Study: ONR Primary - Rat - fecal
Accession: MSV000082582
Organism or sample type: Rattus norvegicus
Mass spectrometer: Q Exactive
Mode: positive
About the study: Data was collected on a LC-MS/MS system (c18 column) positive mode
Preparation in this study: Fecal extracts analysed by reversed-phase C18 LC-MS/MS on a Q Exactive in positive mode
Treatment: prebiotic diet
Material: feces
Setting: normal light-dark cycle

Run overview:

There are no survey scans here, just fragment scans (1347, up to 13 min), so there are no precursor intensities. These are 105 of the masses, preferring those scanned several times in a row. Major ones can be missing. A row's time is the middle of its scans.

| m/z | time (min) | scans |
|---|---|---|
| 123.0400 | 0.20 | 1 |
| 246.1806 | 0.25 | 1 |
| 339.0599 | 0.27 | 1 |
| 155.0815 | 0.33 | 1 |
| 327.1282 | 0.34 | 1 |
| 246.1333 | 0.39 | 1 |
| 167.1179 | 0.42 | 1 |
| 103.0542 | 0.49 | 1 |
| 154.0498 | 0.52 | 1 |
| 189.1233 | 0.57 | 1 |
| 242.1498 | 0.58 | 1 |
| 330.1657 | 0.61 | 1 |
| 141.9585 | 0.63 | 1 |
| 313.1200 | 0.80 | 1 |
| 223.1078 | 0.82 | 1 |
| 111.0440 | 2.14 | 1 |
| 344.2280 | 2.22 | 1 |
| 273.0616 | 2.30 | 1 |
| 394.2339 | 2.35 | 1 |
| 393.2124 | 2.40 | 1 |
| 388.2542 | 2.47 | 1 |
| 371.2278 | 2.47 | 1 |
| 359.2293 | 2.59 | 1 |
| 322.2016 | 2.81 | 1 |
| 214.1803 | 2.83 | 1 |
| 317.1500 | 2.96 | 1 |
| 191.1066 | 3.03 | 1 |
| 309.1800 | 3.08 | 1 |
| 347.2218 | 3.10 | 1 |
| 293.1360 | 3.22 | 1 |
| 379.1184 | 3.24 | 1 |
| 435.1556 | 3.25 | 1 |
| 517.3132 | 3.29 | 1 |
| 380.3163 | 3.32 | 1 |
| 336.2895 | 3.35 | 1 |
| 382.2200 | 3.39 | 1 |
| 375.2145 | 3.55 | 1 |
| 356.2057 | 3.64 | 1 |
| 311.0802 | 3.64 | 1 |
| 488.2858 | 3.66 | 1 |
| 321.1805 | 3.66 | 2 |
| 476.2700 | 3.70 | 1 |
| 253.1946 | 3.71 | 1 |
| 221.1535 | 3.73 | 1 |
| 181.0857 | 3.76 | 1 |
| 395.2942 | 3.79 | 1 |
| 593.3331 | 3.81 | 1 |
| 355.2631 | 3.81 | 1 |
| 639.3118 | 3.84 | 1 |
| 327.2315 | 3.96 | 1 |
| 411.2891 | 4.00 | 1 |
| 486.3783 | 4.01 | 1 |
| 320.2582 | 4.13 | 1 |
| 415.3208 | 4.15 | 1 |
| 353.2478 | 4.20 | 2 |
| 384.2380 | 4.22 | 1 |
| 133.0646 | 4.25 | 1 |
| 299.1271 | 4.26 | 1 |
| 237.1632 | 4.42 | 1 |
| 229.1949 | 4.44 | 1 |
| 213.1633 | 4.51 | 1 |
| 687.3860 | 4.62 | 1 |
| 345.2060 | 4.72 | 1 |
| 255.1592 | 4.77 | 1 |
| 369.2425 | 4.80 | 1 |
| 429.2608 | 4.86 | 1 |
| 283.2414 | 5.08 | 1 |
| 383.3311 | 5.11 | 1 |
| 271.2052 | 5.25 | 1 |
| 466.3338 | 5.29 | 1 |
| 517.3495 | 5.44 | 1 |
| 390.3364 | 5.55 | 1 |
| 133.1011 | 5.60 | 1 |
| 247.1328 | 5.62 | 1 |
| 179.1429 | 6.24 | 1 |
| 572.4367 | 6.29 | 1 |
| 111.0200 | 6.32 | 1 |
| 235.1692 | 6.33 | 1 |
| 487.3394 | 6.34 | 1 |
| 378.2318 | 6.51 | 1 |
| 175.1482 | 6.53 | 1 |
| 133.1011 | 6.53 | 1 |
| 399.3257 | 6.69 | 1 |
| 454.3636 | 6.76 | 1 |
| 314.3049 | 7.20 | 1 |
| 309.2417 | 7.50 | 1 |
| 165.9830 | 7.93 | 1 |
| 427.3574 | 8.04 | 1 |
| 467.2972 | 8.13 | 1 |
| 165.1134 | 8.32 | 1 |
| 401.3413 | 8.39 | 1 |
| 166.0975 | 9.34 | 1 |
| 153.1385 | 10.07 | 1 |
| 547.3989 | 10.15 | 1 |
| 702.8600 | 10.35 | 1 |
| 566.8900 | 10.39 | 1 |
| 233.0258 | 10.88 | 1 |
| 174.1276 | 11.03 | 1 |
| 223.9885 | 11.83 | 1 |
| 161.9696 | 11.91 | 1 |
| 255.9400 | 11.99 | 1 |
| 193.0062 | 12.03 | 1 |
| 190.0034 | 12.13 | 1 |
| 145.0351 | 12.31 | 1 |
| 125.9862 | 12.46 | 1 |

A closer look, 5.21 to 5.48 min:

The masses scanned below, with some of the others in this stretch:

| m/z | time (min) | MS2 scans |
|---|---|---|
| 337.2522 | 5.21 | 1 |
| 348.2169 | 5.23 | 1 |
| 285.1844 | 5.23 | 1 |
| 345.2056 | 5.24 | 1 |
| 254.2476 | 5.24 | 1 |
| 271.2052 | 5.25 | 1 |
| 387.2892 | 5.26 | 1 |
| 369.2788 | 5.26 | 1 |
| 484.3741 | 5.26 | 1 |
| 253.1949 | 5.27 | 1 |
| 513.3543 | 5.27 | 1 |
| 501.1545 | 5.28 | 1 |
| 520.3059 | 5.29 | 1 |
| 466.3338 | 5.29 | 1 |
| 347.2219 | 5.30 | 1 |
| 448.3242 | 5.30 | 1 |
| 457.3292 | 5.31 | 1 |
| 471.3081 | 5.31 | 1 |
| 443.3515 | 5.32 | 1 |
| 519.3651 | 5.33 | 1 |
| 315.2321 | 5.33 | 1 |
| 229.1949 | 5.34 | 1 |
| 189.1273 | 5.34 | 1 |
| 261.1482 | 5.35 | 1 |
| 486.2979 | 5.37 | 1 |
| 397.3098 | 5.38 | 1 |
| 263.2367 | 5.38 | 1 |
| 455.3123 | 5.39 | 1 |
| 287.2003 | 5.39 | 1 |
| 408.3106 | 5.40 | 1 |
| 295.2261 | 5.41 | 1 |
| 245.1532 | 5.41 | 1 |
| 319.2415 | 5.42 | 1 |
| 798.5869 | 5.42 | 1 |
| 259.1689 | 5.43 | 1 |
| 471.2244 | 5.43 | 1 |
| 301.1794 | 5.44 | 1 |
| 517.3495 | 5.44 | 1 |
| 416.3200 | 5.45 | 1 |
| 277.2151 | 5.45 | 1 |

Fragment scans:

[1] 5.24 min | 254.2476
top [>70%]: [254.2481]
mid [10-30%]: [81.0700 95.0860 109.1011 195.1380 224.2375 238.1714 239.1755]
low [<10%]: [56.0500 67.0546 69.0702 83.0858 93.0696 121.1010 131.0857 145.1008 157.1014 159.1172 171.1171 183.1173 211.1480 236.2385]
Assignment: Ion formula C16H32NO+; adduct and structure open.

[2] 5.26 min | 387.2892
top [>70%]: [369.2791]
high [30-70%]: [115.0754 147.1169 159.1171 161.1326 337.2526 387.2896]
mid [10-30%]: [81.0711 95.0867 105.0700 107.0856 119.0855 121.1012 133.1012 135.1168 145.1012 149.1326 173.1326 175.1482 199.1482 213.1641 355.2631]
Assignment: Likely COC(=O)CCC(C)C1CCC2C3C(O)C(O)C4CC(O)CCC4(C)C3CCC12C or a close isomer (C25H42O5, [M+H-2H2O]+).
Candidates, with the chance of each: COC(=O)CCC(C)C1CCC2C3C(O)C(O)C4CC(O)CCC4(C)C3CCC12C as [M+H-2H2O]+, p=0.13; COC(=O)CCC(C)C1CCC2C3C(O)CC4(O)CC(O)CCC4(C)C3CCC12C as [M+H-2H2O]+, p=0.08; COC(=O)CCC(C)C1CCC2C3CC(=O)C4CC(O)CCC4(C)C3CCC12C as [M+H-H2O]+, p=0.04; other, p=0.75
Peak assignments: 387.2896 C25H39O3+ (precursor); 369.2791 C25H37O2+; 355.2631 C24H35O2+; 337.2526 C24H33O+; 213.1641 C16H21+; 199.1482 C15H19+; 175.1482 C13H19+; 173.1326 C13H17+; 161.1326 C12H17+; 159.1171 C12H15+; 149.1326 C11H17+; 147.1169 C11H15+; 145.1012 C11H13+; 135.1168 C10H15+; 133.1012 C10H13+; 121.1012 C9H13+; 119.0855 C9H11+; 115.0754 C6H11O2+; 107.0856 C8H11+; 105.0700 C8H9+

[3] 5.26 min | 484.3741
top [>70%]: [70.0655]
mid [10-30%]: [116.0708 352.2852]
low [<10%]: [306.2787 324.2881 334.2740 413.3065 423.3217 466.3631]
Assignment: Best ion formula, uncertain: C26H50N3O5+.
Peak assignments: 423.3217 C24H43N2O4+; 352.2852 C21H38NO3+; 334.2740 C21H36NO2+; 306.2787 C20H36NO+; 116.0708 C5H10NO2+; 70.0655 C4H8N+

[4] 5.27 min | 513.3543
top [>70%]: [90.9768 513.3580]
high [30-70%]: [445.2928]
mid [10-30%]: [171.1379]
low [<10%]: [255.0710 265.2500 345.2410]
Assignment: Best ion formula, uncertain: C30H50NaO5+. A better scan would help confirm this.

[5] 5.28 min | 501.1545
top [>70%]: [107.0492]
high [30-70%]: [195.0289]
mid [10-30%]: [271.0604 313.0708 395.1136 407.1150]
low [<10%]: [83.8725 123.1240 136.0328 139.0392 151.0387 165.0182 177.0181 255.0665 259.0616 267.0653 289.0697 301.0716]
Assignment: C29H25O8+; most likely C29H24O8 as [M+H]+. No structure assigned. Class: Diarylheptanoids.
Candidates for C29H24O8 [M+H]+, with the chance of each: gericudranin D, O=C1c2c(O)c(Cc3ccc(O)cc3)c(O)c(Cc3ccc(O)cc3)c2OC(c2ccc(O)cc2)C1O, p=0.13; other, p=0.87
Peak assignments: 395.1136 C22H19O7+; 313.0708 C17H13O6+; 301.0716 C16H13O6+; 271.0604 C15H11O5+; 267.0653 C16H11O4+; 195.0289 C9H7O5+; 177.0181 C9H5O4+; 165.0182 C8H5O4+; 151.0387 C8H7O3+; 107.0492 C7H7O+

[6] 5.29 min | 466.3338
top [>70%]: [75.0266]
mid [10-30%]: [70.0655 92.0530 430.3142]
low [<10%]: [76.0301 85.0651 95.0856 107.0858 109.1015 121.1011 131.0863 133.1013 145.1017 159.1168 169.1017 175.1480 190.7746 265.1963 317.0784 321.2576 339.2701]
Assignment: [M+H]+ of C27H47NO3S; a weak lead is CSCCNC(=O)CCC(C)C1CCC2C3C(O)CC4CC(O)CCC4(C)C3CCC12C or something close to it. Class: Steroids and steroid derivatives.
Candidates for C27H47NO3S [M+H]+, with the chance of each: CSCCNC(=O)CCC(C)C1CCC2C3C(O)CC4CC(O)CCC4(C)C3CCC12C, p=0.20; CSCCNC(=O)CCC(C)C1CCC2C3CCC4CC(O)CCC4(C)C3CC(O)C12C, p=0.08; CSCCNC(=O)CCC(C)C1CCC2C3CC(O)C4CC(O)CCC4(C)C3CCC12C (in silico), p=0.05; other, p=0.67
Peak assignments: 430.3142 C27H44NOS+; 175.1480 C13H19+; 159.1168 C12H15+; 107.0858 C8H11+; 92.0530 C3H10NS+; 75.0266 C3H7S+; 70.0655 C4H8N+

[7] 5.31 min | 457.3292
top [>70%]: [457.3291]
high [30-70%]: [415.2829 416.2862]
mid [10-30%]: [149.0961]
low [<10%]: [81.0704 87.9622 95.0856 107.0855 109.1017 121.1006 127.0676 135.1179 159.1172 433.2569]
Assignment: Best ion formula, uncertain: C27H46NaO4+.
Candidates for C27H46O4 [M+Na]+, with the chance of each: CC(C)OC1CC2CC(O)CCC2(C)C2CCC3(C)C(C(C)CCC(=O)O)CCC3C12, p=0.04; CC(C)OC(=O)CCC(C)C1CCC2C3C(O)CC4CC(O)CCC4(C)C3CCC12C, p=0.03; CC(C)OC(=O)CCC(C)C1CCC2C3CCC4CC(O)CCC4(C)C3CC(O)C12C (in silico), p=0.03; other, p=0.90
Peak assignments: 457.3291 C27H46NaO4+ (precursor); 415.2829 C24H40NaO4+; 159.1172 C12H15+; 149.0961 C10H13O+; 135.1179 C10H15+; 121.1006 C9H13+; 109.1017 C8H13+; 107.0855 C8H11+; 95.0856 C7H11+; 81.0704 C6H9+

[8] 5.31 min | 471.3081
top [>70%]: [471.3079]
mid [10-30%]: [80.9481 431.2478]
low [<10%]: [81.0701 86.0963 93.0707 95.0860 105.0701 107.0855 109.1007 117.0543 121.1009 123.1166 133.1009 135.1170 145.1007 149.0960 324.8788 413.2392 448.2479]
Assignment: By mass alone: 149.0960 C10H13O+, 145.1007 C11H13+, 135.1170 C10H15+, 133.1009 C10H13+, 123.1166 C9H15+, 121.1009 C9H13+, 117.0543 C5H9O3+, 109.1007 C8H13+, 107.0855 C8H11+, 105.0701 C8H9+, 95.0860 C7H11+, 86.0963 C5H12N+, 81.0701 C6H9+.

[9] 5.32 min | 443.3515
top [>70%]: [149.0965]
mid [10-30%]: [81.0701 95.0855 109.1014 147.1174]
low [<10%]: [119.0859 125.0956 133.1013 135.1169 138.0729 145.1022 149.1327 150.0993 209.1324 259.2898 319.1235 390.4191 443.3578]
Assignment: Ion formula C29H47O3+; adduct and structure open.
Candidates for C29H46O3 [M+H]+, with the chance of each: 7-Oxocholesteryl acetate, CC(=O)OC1CCC2(C)C(=CC(=O)C3C2CCC2(C)C(C(C)CCCC(C)C)CCC32)C1, p=0.18; CC(C)=CCCC(C)=CCCC(C)=CCCC(C)(O)CCc1c(C)c(O)c(C)c(C)c1O, p=0.04; 4beta-methylzymosterol-4alpha-carboxylate, CC(C)=CCCC(C)C1CCC2C3=C(CCC21C)C1(C)CCC(O)C(C)(C(=O)O)C1CC3, p=0.03; other, p=0.75
Peak assignments: 209.1324 C16H17+; 149.1327 C11H17+; 149.0965 C10H13O+; 147.1174 C11H15+; 145.1022 C11H13+; 135.1169 C10H15+; 133.1013 C10H13+; 125.0956 C8H13O+; 119.0859 C9H11+; 109.1014 C8H13+; 95.0855 C7H11+; 81.0701 C6H9+

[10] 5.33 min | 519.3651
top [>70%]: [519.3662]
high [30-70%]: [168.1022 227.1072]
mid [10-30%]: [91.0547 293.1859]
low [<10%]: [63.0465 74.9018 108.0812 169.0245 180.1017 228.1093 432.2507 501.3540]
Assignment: Best ion formula, uncertain: C29H52NaO6+. A better scan would help confirm this.

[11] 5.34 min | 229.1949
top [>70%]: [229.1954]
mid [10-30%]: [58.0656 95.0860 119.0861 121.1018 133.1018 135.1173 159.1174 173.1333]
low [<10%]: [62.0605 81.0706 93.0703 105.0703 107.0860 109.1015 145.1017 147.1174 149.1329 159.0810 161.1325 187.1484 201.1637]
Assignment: Ion formula C17H25+; adduct and structure open.
Peak assignments: 229.1954 C17H25+ (precursor); 201.1637 C15H21+; 187.1484 C14H19+; 173.1333 C13H17+; 161.1325 C12H17+; 159.1174 C12H15+; 149.1329 C11H17+; 147.1174 C11H15+; 145.1017 C11H13+; 135.1173 C10H15+; 133.1018 C10H13+; 121.1018 C9H13+; 119.0861 C9H11+; 109.1015 C8H13+; 107.0860 C8H11+; 105.0703 C8H9+; 95.0860 C7H11+; 93.0703 C7H9+; 81.0706 C6H9+

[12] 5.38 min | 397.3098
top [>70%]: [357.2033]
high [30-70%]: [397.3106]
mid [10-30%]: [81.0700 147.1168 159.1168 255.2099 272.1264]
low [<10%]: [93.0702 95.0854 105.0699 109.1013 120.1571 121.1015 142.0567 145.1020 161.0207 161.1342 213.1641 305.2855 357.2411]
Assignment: Ion formula C27H41O2+; adduct and structure open. Much of the strong signal is not assigned to this ion.

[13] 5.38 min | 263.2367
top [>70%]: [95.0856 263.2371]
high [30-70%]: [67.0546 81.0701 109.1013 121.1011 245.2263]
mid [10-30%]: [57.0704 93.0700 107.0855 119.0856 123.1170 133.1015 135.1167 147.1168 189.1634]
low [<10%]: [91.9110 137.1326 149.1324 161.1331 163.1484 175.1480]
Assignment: Ion formula C18H31O+; adduct and structure open. Class: Fatty Acyls.
Peak assignments: 263.2371 C18H31O+ (precursor); 245.2263 C18H29+; 189.1634 C14H21+; 175.1480 C13H19+; 163.1484 C12H19+; 161.1331 C12H17+; 149.1324 C11H17+; 147.1168 C11H15+; 137.1326 C10H17+; 135.1167 C10H15+; 133.1015 C10H13+; 123.1170 C9H15+; 121.1011 C9H13+; 119.0856 C9H11+; 109.1013 C8H13+; 107.0855 C8H11+; 95.0856 C7H11+; 93.0700 C7H9+; 81.0701 C6H9+; 67.0546 C5H7+; 57.0704 C4H9+

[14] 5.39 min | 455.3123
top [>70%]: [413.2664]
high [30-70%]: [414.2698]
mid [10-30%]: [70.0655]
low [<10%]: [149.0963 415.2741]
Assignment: Losses from the precursor: C3H6 to 413.2664. By mass alone: 70.0655 C4H8N+.

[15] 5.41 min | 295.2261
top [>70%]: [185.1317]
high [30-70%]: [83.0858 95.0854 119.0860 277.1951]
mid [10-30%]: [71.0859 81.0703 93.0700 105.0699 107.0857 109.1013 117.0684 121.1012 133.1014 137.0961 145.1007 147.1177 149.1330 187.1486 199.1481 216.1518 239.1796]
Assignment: Best ion formula, uncertain: C18H31O3+.
Candidates for C18H30O3 [M+H]+, with the chance of each: CCC(=CCCC(C)=CC(=O)OC)CCCC1OC1(C)C, p=0.22; CC(=O)OCCC1C2(C)CCCC(C)(C)C2CC2OC21C, p=0.06; other, p=0.72
Peak assignments: 216.1518 C15H20O+•; 199.1481 C15H19+; 149.1330 C11H17+; 147.1177 C11H15+; 145.1007 C11H13+; 137.0961 C9H13O+; 133.1014 C10H13+; 121.1012 C9H13+; 119.0860 C9H11+; 109.1013 C8H13+; 107.0857 C8H11+; 105.0699 C8H9+; 95.0854 C7H11+; 93.0700 C7H9+; 83.0858 C6H11+; 81.0703 C6H9+; 71.0859 C5H11+

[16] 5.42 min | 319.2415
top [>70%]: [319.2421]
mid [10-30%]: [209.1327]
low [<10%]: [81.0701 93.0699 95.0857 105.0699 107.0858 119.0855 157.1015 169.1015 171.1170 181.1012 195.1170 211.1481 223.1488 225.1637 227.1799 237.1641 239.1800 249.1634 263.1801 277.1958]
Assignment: Ion formula C24H31+; adduct and structure open.
Peak assignments: 319.2421 C24H31+ (precursor); 277.1958 C21H25+; 263.1801 C20H23+; 249.1634 C19H21+; 239.1800 C18H23+; 237.1641 C18H21+; 227.1799 C17H23+; 225.1637 C17H21+; 223.1488 C17H19+; 211.1481 C16H19+; 209.1327 C16H17+; 195.1170 C15H15+; 181.1012 C14H13+; 171.1170 C13H15+; 169.1015 C13H13+; 157.1015 C12H13+; 119.0855 C9H11+; 107.0858 C8H11+; 105.0699 C8H9+; 95.0857 C7H11+; 93.0699 C7H9+; 81.0701 C6H9+

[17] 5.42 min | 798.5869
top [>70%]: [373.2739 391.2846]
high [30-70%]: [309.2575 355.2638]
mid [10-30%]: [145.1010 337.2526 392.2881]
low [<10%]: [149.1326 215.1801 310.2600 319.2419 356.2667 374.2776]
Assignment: Likely 12-Ketolithocholic acid, CC(CCC(=O)O)C1CCC2C3CCC4CC(O)CCC4(C)C3CC(=O)C12C or a close isomer (C24H38O4, [2M+NH4]+). Class: Steroids and steroid derivatives. Another ion of the same compound would help confirm this.
Peak assignments: 391.2846 C24H39O4+; 373.2739 C24H37O3+; 355.2638 C24H35O2+; 337.2526 C24H33O+; 319.2419 C24H31+; 309.2575 C23H33+; 149.1326 C11H17+; 145.1010 C11H13+

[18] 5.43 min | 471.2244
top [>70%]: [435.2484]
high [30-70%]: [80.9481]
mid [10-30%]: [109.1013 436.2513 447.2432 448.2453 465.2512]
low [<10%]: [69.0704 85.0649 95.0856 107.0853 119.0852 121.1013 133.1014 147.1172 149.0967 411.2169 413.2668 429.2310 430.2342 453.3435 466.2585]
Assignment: Losses from the precursor: HCl to 435.2484. By mass alone: 121.1013 C9H13+, 109.1013 C8H13+.

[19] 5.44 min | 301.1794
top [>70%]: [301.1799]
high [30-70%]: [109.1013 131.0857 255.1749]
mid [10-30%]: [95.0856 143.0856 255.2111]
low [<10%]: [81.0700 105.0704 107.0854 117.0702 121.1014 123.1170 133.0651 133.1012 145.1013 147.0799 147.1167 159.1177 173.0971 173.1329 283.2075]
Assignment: Ion formula C19H25O3+; adduct and structure open. Class: Prenol lipids.
Peak assignments: 301.1799 C19H25O3+ (precursor); 255.1749 C18H23O+; 173.1329 C13H17+; 173.0971 C12H13O+; 159.1177 C12H15+; 147.1167 C11H15+; 147.0799 C10H11O+; 145.1013 C11H13+; 143.0856 C11H11+; 133.1012 C10H13+; 133.0651 C9H9O+; 131.0857 C10H11+; 123.1170 C9H15+; 121.1014 C9H13+; 117.0702 C9H9+; 109.1013 C8H13+; 107.0854 C8H11+; 105.0704 C8H9+; 95.0856 C7H11+; 81.0700 C6H9+

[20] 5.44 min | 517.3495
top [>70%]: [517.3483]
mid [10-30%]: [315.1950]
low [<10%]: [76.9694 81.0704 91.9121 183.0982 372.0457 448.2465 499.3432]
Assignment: Best ion formula, uncertain: C29H50NaO6+. A better scan would help confirm this.

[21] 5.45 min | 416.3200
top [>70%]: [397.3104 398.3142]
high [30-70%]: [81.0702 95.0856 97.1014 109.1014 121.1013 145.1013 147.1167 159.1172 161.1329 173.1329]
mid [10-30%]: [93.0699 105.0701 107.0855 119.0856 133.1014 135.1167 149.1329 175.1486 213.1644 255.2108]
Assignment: By mass alone: 173.1329 C13H17+, 161.1329 C12H17+, 159.1172 C12H15+, 149.1329 C11H17+, 147.1167 C11H15+, 145.1013 C11H13+, 135.1167 C10H15+, 133.1014 C10H13+, 121.1013 C9H13+, 119.0856 C9H11+, 109.1014 C8H13+, 107.0855 C8H11+, 105.0701 C8H9+, 97.1014 C7H13+, 95.0856 C7H11+, 93.0699 C7H9+, 81.0702 C6H9+.

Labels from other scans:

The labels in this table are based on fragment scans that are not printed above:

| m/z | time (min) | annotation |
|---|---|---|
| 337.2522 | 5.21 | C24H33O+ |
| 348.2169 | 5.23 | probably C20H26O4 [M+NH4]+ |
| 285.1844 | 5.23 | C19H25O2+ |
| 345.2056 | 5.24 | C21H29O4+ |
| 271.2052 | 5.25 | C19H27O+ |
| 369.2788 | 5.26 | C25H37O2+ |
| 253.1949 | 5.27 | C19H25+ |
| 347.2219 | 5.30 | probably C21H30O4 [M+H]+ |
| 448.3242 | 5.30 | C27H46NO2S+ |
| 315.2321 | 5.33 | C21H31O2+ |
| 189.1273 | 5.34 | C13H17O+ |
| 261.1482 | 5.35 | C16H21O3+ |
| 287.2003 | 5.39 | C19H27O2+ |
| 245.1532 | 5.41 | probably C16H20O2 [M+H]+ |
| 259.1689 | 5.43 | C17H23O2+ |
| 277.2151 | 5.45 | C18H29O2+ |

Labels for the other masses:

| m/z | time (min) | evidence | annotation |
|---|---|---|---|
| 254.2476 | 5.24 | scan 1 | probably C16H32NO+ |
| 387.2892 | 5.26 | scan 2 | likely COC(=O)CCC(C)C1CCC2C3C(O)C(O)C4CC(O)CCC4(C)C3CCC12C or an isomer, C25H42O5 [M+H-2H2O]+ |
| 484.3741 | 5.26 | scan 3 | tentatively C26H50N3O5+ |
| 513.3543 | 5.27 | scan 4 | tentatively C30H50NaO5+ |
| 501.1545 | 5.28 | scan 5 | probably C29H24O8 [M+H]+ |
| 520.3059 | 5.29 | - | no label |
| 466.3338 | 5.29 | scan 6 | tentatively CSCCNC(=O)CCC(C)C1CCC2C3C(O)CC4CC(O)CCC4(C)C3CCC12C or an isomer, C27H47NO3S [M+H]+ |
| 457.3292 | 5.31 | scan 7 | tentatively C27H46NaO4+ |
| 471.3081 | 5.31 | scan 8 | no label |
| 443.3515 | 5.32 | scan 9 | C29H47O3+ |
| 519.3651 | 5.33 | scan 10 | tentatively C29H52NaO6+ |
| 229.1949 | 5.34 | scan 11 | C17H25+ |
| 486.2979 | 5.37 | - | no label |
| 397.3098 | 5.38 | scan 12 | probably C27H41O2+ (the spectrum may be mixed) |
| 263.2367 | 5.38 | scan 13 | C18H31O+ |
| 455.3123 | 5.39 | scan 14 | no label |
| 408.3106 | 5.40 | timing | probably [M+NH4]+ of the molecule that gives 798.5869 (likely 12-Ketolithocholic acid or an isomer) |
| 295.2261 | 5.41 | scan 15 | tentatively C18H31O3+ |
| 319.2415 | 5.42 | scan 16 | C24H31+ |
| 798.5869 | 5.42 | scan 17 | likely 12-Ketolithocholic acid or an isomer, C24H38O4 [2M+NH4]+ |
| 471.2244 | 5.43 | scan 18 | no label |
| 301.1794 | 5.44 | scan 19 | C19H25O3+ |
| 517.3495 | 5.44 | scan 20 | tentatively C29H50NaO6+ |
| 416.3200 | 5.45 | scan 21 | no label |

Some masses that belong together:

- At 5.42 min, 2 masses probably come from one molecule, likely 12-Ketolithocholic acid or an isomer (C24H38O4): 798.5869 [2M+NH4]+ and 408.3106 [M+NH4]+.